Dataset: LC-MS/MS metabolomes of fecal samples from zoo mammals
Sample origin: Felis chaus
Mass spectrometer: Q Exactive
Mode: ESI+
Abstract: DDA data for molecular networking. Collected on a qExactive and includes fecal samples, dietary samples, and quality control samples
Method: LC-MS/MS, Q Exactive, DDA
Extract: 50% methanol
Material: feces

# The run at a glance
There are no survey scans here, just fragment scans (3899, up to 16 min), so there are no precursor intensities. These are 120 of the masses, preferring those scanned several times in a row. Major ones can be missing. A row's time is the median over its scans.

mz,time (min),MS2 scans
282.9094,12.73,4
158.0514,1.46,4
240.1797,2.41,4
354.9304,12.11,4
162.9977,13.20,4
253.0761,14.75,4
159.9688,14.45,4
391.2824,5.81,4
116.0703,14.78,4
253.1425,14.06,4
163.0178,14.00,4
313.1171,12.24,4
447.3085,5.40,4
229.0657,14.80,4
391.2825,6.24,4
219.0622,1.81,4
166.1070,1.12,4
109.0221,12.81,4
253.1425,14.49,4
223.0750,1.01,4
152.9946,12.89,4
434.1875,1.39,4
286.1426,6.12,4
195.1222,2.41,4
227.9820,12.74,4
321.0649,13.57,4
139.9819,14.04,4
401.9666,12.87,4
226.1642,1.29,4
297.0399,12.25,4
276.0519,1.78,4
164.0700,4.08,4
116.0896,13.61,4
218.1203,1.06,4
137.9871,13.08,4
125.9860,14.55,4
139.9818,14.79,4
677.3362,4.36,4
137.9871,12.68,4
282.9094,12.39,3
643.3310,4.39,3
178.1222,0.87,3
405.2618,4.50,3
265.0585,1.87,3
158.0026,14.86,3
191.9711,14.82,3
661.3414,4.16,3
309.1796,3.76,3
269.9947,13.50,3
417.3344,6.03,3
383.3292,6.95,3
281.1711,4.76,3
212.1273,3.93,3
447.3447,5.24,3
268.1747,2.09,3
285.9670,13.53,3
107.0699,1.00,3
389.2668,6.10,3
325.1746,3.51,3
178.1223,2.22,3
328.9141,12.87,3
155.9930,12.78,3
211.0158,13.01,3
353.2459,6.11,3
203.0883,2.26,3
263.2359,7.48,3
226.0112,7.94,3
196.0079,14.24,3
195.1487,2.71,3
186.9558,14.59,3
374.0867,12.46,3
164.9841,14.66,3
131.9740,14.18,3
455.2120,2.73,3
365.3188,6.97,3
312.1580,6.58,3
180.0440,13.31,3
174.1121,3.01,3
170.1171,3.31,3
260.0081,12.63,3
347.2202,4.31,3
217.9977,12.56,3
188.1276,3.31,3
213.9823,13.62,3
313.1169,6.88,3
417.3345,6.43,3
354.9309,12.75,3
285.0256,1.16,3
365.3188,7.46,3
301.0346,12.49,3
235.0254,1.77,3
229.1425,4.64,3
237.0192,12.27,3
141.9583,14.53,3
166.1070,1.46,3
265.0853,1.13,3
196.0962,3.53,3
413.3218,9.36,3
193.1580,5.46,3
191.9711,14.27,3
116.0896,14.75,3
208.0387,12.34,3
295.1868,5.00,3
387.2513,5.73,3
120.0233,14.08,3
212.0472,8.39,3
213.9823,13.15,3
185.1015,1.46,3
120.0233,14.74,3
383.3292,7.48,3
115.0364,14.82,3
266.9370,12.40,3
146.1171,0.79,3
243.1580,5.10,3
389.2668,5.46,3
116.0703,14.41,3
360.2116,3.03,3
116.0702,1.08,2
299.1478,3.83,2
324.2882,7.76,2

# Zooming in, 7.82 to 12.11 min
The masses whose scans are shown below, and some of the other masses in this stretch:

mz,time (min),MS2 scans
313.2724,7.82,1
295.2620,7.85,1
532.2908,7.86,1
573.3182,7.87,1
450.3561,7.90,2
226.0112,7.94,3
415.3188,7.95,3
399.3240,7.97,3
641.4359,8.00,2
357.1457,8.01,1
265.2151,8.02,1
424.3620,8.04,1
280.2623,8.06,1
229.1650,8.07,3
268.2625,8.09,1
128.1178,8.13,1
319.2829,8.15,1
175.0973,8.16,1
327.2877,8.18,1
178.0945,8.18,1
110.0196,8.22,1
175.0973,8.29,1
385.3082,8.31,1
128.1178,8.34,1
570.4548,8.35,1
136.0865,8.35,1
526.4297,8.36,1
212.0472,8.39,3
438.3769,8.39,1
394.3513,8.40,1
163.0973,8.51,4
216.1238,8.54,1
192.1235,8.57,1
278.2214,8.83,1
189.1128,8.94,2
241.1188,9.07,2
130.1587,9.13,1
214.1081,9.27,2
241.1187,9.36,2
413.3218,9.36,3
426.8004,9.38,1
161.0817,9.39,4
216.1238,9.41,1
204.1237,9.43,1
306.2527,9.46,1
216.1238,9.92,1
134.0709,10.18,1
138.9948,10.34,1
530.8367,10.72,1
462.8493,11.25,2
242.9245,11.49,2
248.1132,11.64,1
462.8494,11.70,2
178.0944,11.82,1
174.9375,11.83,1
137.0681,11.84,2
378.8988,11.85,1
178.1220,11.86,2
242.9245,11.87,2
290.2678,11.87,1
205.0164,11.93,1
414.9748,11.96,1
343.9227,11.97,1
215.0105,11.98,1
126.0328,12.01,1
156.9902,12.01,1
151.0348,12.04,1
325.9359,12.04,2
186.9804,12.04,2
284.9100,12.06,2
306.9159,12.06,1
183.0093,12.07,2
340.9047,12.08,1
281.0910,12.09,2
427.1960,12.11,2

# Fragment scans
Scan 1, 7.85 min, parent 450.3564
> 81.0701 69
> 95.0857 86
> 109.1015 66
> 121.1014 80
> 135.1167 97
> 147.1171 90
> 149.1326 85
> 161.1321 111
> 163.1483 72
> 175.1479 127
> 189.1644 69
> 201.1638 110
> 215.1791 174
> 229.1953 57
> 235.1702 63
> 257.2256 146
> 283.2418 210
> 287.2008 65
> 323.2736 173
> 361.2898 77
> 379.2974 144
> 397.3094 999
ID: Ion formula C27H48NO4+; adduct and structure open. Class: Steroids and steroid derivatives.
Fragment ions: 81.0701 = C6H9+; 95.0857 = C7H11+; 109.1015 = C8H13+; 121.1014 = C9H13+; 135.1167 = C10H15+; 147.1171 = C11H15+; 149.1326 = C11H17+; 161.1321 = C12H17+; 163.1483 = C12H19+; 175.1479 = C13H19+; 189.1644 = C14H21+; 201.1638 = C15H21+; 215.1791 = C16H23+; 229.1953 = C17H25+; 257.2256 = C19H29+; 323.2736 = C24H35+; 361.2898 = C27H37+; 397.3094 = C27H41O2+ loss of 2 H2O + NH3

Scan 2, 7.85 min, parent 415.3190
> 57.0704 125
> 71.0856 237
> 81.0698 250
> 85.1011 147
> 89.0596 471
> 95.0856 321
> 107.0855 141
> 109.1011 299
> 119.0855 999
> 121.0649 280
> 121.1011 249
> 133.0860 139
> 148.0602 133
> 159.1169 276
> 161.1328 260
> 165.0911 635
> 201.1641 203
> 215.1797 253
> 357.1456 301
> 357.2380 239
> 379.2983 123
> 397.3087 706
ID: Ion formula C27H43O3+; adduct and structure open. Class: Steroids and steroid derivatives. May be an in-source fragment.
Fragment ions: 57.0704 = C4H9+; 71.0856 = C5H11+; 81.0698 = C6H9+; 85.1011 = C6H13+; 95.0856 = C7H11+; 107.0855 = C8H11+; 109.1011 = C8H13+; 119.0855 = C9H11+; 121.0649 = C8H9O+; 121.1011 = C9H13+; 159.1169 = C12H15+; 161.1328 = C12H17+; 165.0911 = C10H13O2+; 201.1641 = C15H21+; 215.1797 = C16H23+; 379.2983 = C27H39O+ loss of 2 H2O; 397.3087 = C27H41O2+ loss of H2O

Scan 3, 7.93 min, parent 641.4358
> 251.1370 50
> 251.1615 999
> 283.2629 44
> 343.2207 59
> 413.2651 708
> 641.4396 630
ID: Formula: undetermined. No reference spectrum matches.

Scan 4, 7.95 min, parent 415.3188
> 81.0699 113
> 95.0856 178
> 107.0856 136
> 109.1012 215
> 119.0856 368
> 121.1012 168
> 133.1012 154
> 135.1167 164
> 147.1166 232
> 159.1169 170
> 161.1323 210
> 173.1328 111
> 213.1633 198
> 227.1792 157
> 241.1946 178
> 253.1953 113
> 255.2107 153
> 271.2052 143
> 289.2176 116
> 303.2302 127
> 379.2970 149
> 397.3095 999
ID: Ion formula C27H43O3+; adduct and structure open.
Fragment ions: 81.0699 = C6H9+; 95.0856 = C7H11+; 107.0856 = C8H11+; 109.1012 = C8H13+; 119.0856 = C9H11+; 121.1012 = C9H13+; 133.1012 = C10H13+; 135.1167 = C10H15+; 147.1166 = C11H15+; 159.1169 = C12H15+; 161.1323 = C12H17+; 173.1328 = C13H17+; 213.1633 = C16H21+; 227.1792 = C17H23+; 241.1946 = C18H25+; 253.1953 = C19H25+; 255.2107 = C19H27+; 271.2052 = C19H27O+; 397.3095 = C27H41O2+ loss of H2O

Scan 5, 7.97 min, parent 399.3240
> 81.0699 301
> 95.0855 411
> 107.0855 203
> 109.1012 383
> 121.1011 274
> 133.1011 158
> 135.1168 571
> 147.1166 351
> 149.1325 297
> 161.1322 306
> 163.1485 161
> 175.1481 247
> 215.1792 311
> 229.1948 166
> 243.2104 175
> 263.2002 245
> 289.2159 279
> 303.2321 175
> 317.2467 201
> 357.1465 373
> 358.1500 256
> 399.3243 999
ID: Level 3: related to the [M+H-2H2O]+ ion of ChenoDeoxyCholic acid, CC(CCC(=O)O)C1CCC2C3C(O)CC4CC(O)CCC4(C)C3CCC12C, with +C3H6 (+42.0470 Da). 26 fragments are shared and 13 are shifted. That gives C27H43O2+. The formula is firmer than the structure.
Fragment ions: 81.0699 = C6H9+; 95.0855 = C7H11+; 107.0855 = C8H11+; 109.1012 = C8H13+; 121.1011 = C9H13+; 133.1011 = C10H13+; 135.1168 = C10H15+; 147.1166 = C11H15+; 149.1325 = C11H17+; 161.1322 = C12H17+; 163.1485 = C12H19+; 175.1481 = C13H19+; 215.1792 = C16H23+; 229.1948 = C17H25+; 243.2104 = C18H27+; 263.2002 = C17H27O2+; 289.2159 = C19H29O2+; 303.2321 = C20H31O2+ loss of C7H12; 317.2467 = C21H33O2+ loss of C6H10; 399.3243 = C27H43O2+ (precursor)

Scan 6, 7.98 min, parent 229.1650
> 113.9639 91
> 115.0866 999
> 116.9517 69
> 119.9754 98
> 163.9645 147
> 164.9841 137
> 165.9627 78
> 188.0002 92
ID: Ion formula C10H21N4O2+; adduct and structure open.
Fragment ions: 115.0866 = C5H11N2O+

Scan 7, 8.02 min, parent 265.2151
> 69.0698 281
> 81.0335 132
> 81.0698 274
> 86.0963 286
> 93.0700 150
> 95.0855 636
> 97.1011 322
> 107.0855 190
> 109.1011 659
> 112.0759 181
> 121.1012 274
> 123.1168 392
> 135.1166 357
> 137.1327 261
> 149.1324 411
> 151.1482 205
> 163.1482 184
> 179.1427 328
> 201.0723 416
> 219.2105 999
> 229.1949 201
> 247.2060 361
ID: Mass differences fit H2O to 247.2060, 2 H2O to 229.1949, CH2O2 to 219.2105. By mass alone: 163.1482 C12H19+, 151.1482 C11H19+, 149.1324 C11H17+, 137.1327 C10H17+, 135.1166 C10H15+, 123.1168 C9H15+, 121.1012 C9H13+, 109.1011 C8H13+, 107.0855 C8H11+, 97.1011 C7H13+, 95.0855 C7H11+, 93.0700 C7H9+, 86.0963 C5H12N+, 81.0698 C6H9+, 81.0335 C5H5O+, 69.0698 C5H9+. Possible markers: 86.0963 (leucine or isoleucine immonium). Formula: undetermined. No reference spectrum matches.

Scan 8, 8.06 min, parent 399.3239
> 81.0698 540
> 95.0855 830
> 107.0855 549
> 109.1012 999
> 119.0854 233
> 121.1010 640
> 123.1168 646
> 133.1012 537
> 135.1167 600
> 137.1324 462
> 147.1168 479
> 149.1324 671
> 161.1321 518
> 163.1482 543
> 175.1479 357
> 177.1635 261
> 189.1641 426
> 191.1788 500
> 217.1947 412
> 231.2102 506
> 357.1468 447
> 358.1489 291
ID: Ion formula C27H43O2+; adduct and structure open.
Fragment ions: 81.0698 = C6H9+; 95.0855 = C7H11+; 107.0855 = C8H11+; 109.1012 = C8H13+; 119.0854 = C9H11+; 121.1010 = C9H13+; 123.1168 = C9H15+; 133.1012 = C10H13+; 135.1167 = C10H15+; 137.1324 = C10H17+; 147.1168 = C11H15+; 149.1324 = C11H17+; 161.1321 = C12H17+; 163.1482 = C12H19+; 175.1479 = C13H19+; 177.1635 = C13H21+; 189.1641 = C14H21+; 191.1788 = C14H23+; 217.1947 = C16H25+; 231.2102 = C17H27+

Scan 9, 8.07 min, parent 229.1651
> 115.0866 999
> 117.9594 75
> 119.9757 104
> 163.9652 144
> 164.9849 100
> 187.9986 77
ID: Ion formula C10H21N4O2+; adduct and structure open.
Fragment ions: 115.0866 = C5H11N2O+

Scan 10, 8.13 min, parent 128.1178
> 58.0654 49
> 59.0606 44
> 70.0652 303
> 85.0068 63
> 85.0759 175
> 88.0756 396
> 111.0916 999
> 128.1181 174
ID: Ion formula C6H14N3+; adduct and structure open.
Chance of each structure for C6H13N3 [M+H]+: 2-(2-methyl-4,5-dihydroimidazol-1-yl)ethanamine, CC1=NCCN1CCN (0.10); not listed (0.90)
Fragment ions: 58.0654 = C3H8N+ loss of C3H6N2; 59.0606 = C2H7N2+ loss of C4H7N; 70.0652 = C4H8N+ loss of C2H6N2; 85.0759 = C4H9N2+ loss of C2H5N; 111.0916 = C6H11N2+ loss of NH3; 128.1181 = C6H14N3+ (precursor)

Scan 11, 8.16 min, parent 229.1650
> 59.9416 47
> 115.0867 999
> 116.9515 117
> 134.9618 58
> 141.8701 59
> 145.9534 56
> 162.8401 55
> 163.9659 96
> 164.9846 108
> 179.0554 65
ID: Ion formula C10H21N4O2+; adduct and structure open.
Fragment ions: 115.0867 = C5H11N2O+

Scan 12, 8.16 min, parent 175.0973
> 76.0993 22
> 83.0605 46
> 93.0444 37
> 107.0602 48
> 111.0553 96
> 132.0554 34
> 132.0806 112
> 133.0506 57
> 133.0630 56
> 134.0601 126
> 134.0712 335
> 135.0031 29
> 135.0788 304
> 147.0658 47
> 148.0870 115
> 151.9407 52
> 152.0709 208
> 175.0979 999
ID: Ion formula C9H11N4+; adduct and structure open.
Fragment ions: 83.0605 = C4H7N2+ loss of C5H4N2; 93.0444 = C5H5N2+ loss of C4H6N2; 107.0602 = C6H7N2+ loss of C3H4N2; 132.0554 = C7H6N3+ loss of C2H5N; 133.0506 = C6H5N4+ loss of C3H6; 133.0630 = C7H7N3+•; 134.0712 = C7H8N3+ loss of C2H3N; 135.0788 = C7H9N3+•; 147.0658 = C7H7N4+ loss of C2H4; 148.0870 = C8H10N3+ loss of HCN; 175.0979 = C9H11N4+ (precursor)

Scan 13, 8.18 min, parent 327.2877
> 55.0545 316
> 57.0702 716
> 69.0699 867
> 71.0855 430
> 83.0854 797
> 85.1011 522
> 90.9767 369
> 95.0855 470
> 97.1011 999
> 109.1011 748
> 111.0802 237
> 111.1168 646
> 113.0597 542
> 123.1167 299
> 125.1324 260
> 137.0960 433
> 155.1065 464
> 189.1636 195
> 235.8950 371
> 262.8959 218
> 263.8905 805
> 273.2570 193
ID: Ion C20H39O3+, likely [M+H]+ of C20H38O3; structure open.
Fragment ions: 55.0545 = C4H7+; 57.0702 = C4H9+; 69.0699 = C5H9+; 71.0855 = C5H11+; 83.0854 = C6H11+; 85.1011 = C6H13+; 95.0855 = C7H11+; 97.1011 = C7H13+; 109.1011 = C8H13+; 111.0802 = C7H11O+; 111.1168 = C8H15+; 113.0597 = C6H9O2+; 123.1167 = C9H15+; 125.1324 = C9H17+; 137.0960 = C9H13O+; 155.1065 = C9H15O2+; 273.2570 = C20H33+ loss of 3 H2O

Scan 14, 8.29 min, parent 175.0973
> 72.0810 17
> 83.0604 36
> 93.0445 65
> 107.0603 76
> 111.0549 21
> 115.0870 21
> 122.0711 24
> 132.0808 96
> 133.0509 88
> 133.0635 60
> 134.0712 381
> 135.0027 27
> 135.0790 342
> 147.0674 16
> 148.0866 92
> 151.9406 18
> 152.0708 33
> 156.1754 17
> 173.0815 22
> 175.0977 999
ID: Ion formula C9H11N4+; adduct and structure open.
Fragment ions: 83.0604 = C4H7N2+ loss of C5H4N2; 93.0445 = C5H5N2+ loss of C4H6N2; 107.0603 = C6H7N2+ loss of C3H4N2; 122.0711 = C6H8N3+ loss of C3H3N; 133.0509 = C6H5N4+ loss of C3H6; 133.0635 = C7H7N3+•; 134.0712 = C7H8N3+ loss of C2H3N; 135.0790 = C7H9N3+•; 147.0674 = C7H7N4+ loss of C2H4; 148.0866 = C8H10N3+ loss of HCN; 175.0977 = C9H11N4+ (precursor)

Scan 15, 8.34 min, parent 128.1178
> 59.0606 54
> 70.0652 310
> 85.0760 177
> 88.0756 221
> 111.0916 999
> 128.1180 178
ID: Ion formula C6H14N3+; adduct and structure open.
Chance of each structure for C6H13N3 [M+H]+: 2-(2-methyl-4,5-dihydroimidazol-1-yl)ethanamine, CC1=NCCN1CCN (0.23); (2-methyl-1,4,5,6-tetrahydropyrimidin-6-yl)methanamine, CC1=NCCC(CN)N1 (0.12); not listed (0.65)
Fragment ions: 59.0606 = C2H7N2+ loss of C4H7N; 70.0652 = C4H8N+ loss of C2H6N2; 85.0760 = C4H9N2+ loss of C2H5N; 111.0916 = C6H11N2+ loss of NH3; 128.1180 = C6H14N3+ (precursor)

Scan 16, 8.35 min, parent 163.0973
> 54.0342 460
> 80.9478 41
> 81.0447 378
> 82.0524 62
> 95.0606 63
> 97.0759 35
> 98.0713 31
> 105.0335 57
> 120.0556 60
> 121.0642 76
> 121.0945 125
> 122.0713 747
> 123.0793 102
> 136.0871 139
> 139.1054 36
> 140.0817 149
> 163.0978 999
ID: Ion formula C8H11N4+; adduct and structure open.
Fragment ions: 54.0342 = C3H4N+; 81.0447 = C4H5N2+ loss of C4H6N2; 95.0606 = C5H7N2+ loss of C3H4N2; 97.0759 = C5H9N2+ loss of C3H2N2; 98.0713 = C4H8N3+ loss of C4H3N; 120.0556 = C6H6N3+ loss of C2H5N; 121.0642 = C6H7N3+•; 122.0713 = C6H8N3+ loss of C2H3N; 123.0793 = C6H9N3+•; 136.0871 = C7H10N3+ loss of HCN; 163.0978 = C8H11N4+ (precursor)

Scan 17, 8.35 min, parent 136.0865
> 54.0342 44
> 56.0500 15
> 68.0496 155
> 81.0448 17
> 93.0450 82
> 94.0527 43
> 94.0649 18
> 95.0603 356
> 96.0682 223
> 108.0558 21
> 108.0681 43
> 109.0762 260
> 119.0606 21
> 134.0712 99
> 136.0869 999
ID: Ion formula C7H10N3+; adduct and structure open.
Fragment ions: 54.0342 = C3H4N+ loss of C4H6N2; 56.0500 = C3H6N+ loss of C4H4N2; 68.0496 = C4H6N+ loss of C3H4N2; 81.0448 = C4H5N2+ loss of C3H5N; 93.0450 = C5H5N2+ loss of C2H5N; 94.0527 = C5H6N2+•; 94.0649 = C6H8N+ loss of CH2N2; 95.0603 = C5H7N2+ loss of C2H3N; 108.0558 = C5H6N3+ loss of C2H4; 108.0681 = C6H8N2+•; 109.0762 = C6H9N2+ loss of HCN; 119.0606 = C7H7N2+ loss of NH3; 136.0869 = C7H10N3+ (precursor)

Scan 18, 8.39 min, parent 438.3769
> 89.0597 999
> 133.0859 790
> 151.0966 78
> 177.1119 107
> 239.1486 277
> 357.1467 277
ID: Ion C23H52NO6+, likely [M+NH4]+ of C23H48O6; structure open. Class: Organooxygen compounds.
Fragment ions: 151.0966 = C6H15O4+; 239.1486 = C10H23O6+

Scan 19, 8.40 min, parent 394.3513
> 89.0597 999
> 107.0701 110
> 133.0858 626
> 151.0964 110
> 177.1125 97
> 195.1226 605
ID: Ion C21H48NO5+, likely [M+NH4]+ of C21H44O5; structure open. Class: Organooxygen compounds.
Chance of each structure for C21H44O5 [M+NH4]+: 2-[2-[2-(2-tridecoxyethoxy)ethoxy]ethoxy]ethanol, CCCCCCCCCCCCCOCCOCCOCCOCCO (0.13); 2-[2-[2-(2-tridecan-7-yloxyethoxy)ethoxy]ethoxy]ethanol, CCCCCCC(CCCCCC)OCCOCCOCCOCCO (0.06); CCCCCCCCCCCC(C)OCCOCCOCCOCCO (in silico) (0.04); not listed (0.77)
Fragment ions: 107.0701 = C4H11O3+; 151.0964 = C6H15O4+; 195.1226 = C8H19O5+

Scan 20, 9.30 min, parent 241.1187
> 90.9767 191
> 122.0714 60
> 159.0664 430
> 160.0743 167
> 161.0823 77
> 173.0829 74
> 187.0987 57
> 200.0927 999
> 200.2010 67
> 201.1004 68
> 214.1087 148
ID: Ion formula probably C12H13N6+.
Fragment ions: 122.0714 = C6H8N3+; 159.0664 = C8H7N4+ loss of C4H6N2; 160.0743 = C8H8N4+•; 161.0823 = C8H9N4+ loss of C4H4N2; 173.0829 = C9H9N4+ loss of C3H4N2; 200.0927 = C10H10N5+ loss of C2H3N; 214.1087 = C11H12N5+ loss of HCN

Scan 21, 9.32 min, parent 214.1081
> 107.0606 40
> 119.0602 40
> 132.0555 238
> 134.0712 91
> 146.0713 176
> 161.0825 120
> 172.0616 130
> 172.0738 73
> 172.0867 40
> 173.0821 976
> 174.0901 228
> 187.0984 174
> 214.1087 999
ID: Ion formula C11H12N5+; adduct and structure open.
Fragment ions: 107.0606 = C6H7N2+; 119.0602 = C7H7N2+ loss of C4H5N3; 132.0555 = C7H6N3+ loss of C4H6N2; 134.0712 = C7H8N3+ loss of C4H4N2; 146.0713 = C8H8N3+ loss of C3H4N2; 161.0825 = C8H9N4+ loss of C3H3N; 172.0616 = C8H6N5+ loss of C3H6; 172.0867 = C10H10N3+ loss of CH2N2; 173.0821 = C9H9N4+ loss of C2H3N; 174.0901 = C9H10N4+•; 187.0984 = C10H11N4+ loss of HCN; 214.1087 = C11H12N5+ (precursor)

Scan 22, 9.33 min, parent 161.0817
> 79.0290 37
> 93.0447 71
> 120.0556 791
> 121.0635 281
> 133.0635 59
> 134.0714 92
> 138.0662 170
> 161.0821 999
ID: Ion formula C8H9N4+; adduct and structure open.
Fragment ions: 79.0290 = C4H3N2+ loss of C4H6N2; 93.0447 = C5H5N2+ loss of C3H4N2; 120.0556 = C6H6N3+ loss of C2H3N; 121.0635 = C6H7N3+•; 134.0714 = C7H8N3+ loss of HCN; 161.0821 = C8H9N4+ (precursor)

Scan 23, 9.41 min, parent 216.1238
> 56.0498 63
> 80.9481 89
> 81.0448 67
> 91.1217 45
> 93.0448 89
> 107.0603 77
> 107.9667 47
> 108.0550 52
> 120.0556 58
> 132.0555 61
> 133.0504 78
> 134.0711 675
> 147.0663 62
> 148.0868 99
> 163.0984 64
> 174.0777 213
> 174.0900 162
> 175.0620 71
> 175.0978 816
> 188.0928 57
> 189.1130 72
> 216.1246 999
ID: Ion formula C11H14N5+; adduct and structure open.
Fragment ions: 56.0498 = C3H6N+; 81.0448 = C4H5N2+; 93.0448 = C5H5N2+; 107.0603 = C6H7N2+; 108.0550 = C5H6N3+; 120.0556 = C6H6N3+ loss of C5H8N2; 132.0555 = C7H6N3+ loss of C4H8N2; 133.0504 = C6H5N4+ loss of C5H9N; 134.0711 = C7H8N3+ loss of C4H6N2; 147.0663 = C7H7N4+ loss of C4H7N; 148.0868 = C8H10N3+ loss of C3H4N2; 163.0984 = C8H11N4+ loss of C3H3N; 174.0777 = C8H8N5+ loss of C3H6; 174.0900 = C9H10N4+•; 175.0978 = C9H11N4+ loss of C2H3N; 188.0928 = C9H10N5+ loss of C2H4; 189.1130 = C10H13N4+ loss of HCN; 216.1246 = C11H14N5+ (precursor)

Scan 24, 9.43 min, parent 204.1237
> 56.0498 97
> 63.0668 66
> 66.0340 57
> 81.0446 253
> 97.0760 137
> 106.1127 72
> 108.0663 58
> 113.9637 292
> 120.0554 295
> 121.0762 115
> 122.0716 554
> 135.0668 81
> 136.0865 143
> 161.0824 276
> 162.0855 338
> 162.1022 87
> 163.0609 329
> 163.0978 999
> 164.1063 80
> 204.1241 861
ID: Ion formula C10H14N5+; adduct and structure open.
Fragment ions: 56.0498 = C3H6N+; 66.0340 = C4H4N+; 81.0446 = C4H5N2+; 97.0760 = C5H9N2+; 120.0554 = C6H6N3+ loss of C4H8N2; 121.0762 = C7H9N2+ loss of C3H5N3; 122.0716 = C6H8N3+ loss of C4H6N2; 135.0668 = C6H7N4+ loss of C4H7N; 136.0865 = C7H10N3+ loss of C3H4N2; 161.0824 = C8H9N4+ loss of C2H5N; 162.1022 = C9H12N3+ loss of CH2N2; 163.0978 = C8H11N4+ loss of C2H3N; 204.1241 = C10H14N5+ (precursor)

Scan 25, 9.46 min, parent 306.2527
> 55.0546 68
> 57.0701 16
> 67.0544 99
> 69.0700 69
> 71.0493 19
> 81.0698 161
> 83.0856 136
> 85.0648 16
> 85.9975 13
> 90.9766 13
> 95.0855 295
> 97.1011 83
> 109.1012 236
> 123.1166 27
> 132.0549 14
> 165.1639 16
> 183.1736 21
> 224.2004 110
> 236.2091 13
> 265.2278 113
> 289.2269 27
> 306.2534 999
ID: Ion formula C18H32N3O+; adduct and structure open.
Fragment ions: 55.0546 = C4H7+; 57.0701 = C4H9+; 67.0544 = C5H7+; 69.0700 = C5H9+; 71.0493 = C4H7O+; 81.0698 = C6H9+; 83.0856 = C6H11+; 85.0648 = C5H9O+; 95.0855 = C7H11+; 97.1011 = C7H13+; 109.1012 = C8H13+; 123.1166 = C9H15+; 132.0549 = C7H6N3+; 165.1639 = C12H21+; 183.1736 = C12H23O+; 224.2004 = C14H26NO+ loss of C4H6N2; 265.2278 = C16H29N2O+ loss of C2H3N; 289.2269 = C18H29N2O+ loss of NH3; 306.2534 = C18H32N3O+ (precursor)

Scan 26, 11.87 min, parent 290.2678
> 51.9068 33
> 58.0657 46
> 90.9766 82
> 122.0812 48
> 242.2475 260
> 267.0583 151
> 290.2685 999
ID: Ion formula probably C16H36NO3+.
Chance of each structure for C16H36NO3 [M]+: dodecyl-hydroxy-bis(2-hydroxyethyl)azanium, CCCCCCCCCCCC[N+](O)(CCO)CCO (0.25); CCCCCCCCCCCC[N+](CO)(CO)CCO (in silico) (0.06); not listed (0.69)
Fragment ions: 58.0657 = C3H8N+; 122.0812 = C4H12NO3+; 242.2475 = C15H32NO+ loss of CH4O2; 290.2685 = C16H36NO3+ (precursor)

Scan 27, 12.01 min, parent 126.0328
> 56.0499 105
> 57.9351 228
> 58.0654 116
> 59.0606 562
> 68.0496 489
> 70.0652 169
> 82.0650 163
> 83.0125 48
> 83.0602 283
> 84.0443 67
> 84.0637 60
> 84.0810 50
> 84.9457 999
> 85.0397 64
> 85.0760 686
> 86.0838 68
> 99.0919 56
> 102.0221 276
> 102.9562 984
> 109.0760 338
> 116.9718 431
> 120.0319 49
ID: By mass alone: 58.0654 C3H8N+. Formula: undetermined. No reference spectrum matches.

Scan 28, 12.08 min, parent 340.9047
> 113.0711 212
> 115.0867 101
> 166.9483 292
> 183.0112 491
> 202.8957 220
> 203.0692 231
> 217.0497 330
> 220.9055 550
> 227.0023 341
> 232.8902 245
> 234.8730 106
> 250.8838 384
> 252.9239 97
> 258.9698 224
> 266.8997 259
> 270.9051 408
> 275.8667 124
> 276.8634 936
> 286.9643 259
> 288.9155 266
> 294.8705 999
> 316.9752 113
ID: Likely inorganic or metal-containing ion.

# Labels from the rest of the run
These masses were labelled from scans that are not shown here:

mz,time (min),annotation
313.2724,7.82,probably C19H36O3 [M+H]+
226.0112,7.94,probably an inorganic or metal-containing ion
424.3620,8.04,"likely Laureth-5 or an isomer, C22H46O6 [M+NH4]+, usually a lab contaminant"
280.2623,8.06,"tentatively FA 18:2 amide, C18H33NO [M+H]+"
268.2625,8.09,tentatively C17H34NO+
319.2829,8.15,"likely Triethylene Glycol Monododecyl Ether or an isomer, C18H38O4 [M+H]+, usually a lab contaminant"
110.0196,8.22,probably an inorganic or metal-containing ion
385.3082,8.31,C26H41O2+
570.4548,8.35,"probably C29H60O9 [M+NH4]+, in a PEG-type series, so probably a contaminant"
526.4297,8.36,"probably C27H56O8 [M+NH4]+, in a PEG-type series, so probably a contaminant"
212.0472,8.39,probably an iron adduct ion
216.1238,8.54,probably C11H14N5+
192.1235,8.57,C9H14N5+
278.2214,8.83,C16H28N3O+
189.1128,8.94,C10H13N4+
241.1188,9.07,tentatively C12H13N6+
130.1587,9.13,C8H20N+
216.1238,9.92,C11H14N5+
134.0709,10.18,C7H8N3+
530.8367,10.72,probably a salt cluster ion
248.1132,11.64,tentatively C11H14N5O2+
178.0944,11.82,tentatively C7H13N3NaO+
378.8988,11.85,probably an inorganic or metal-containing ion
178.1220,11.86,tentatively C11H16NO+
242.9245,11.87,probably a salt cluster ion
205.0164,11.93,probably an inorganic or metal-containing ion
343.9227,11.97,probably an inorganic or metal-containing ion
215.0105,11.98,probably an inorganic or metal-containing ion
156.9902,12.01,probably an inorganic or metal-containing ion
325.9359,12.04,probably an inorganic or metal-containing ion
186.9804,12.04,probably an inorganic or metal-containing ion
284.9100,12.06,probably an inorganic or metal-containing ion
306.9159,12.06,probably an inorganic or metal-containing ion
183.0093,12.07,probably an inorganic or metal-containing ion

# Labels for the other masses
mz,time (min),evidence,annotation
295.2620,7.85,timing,probably [M+H-H2O]+ of the molecule that gives 313.2724 (C19H36O3)
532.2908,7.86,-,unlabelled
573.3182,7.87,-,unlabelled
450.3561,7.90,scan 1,C27H48NO4+
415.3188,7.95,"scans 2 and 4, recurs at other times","C27H43O3+ (perhaps background, or a peak's tail)"
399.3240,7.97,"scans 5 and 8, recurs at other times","C27H43O2+ (perhaps background, or a peak's tail)"
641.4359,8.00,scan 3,unlabelled
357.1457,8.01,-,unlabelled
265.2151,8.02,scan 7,unlabelled
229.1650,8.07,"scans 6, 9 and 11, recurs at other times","C10H21N4O2+ (perhaps background, or a peak's tail)"
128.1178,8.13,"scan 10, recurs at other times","C6H14N3+ (perhaps background, or a peak's tail)"
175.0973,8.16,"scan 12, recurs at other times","C9H11N4+ (perhaps background, or a peak's tail)"
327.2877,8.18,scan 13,probably C20H38O3 [M+H]+
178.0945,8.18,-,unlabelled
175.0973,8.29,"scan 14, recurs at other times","C9H11N4+ (perhaps background, or a peak's tail)"
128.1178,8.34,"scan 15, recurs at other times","C6H14N3+ (perhaps background, or a peak's tail)"
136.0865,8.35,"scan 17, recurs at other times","C7H10N3+ (perhaps background, or a peak's tail)"
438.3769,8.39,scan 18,"probably C23H48O6 [M+NH4]+, in a PEG-type series, so probably a contaminant"
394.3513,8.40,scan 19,"probably C21H44O5 [M+NH4]+, in a PEG-type series, so probably a contaminant"
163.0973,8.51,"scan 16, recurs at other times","C8H11N4+ (perhaps background, or a peak's tail)"
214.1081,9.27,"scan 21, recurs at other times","C11H12N5+ (perhaps background, or a peak's tail)"
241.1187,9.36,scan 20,tentatively C12H13N6+
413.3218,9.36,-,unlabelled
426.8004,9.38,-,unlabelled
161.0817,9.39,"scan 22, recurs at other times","C8H9N4+ (perhaps background, or a peak's tail)"
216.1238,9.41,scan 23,C11H14N5+
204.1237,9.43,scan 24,C10H14N5+
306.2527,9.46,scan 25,C18H32N3O+
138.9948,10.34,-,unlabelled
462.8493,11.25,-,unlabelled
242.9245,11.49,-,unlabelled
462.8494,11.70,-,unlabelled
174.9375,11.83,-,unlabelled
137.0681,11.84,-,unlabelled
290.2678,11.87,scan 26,tentatively C16H36NO3+
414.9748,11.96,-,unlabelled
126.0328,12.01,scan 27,unlabelled
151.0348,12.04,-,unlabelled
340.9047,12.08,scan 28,probably an inorganic or metal-containing ion
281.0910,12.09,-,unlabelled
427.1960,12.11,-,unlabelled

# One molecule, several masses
- At 7.82 min, 2 masses probably come from one molecule, C19H36O3: 313.2724 [M+H]+ and 295.2620 [M+H-H2O]+.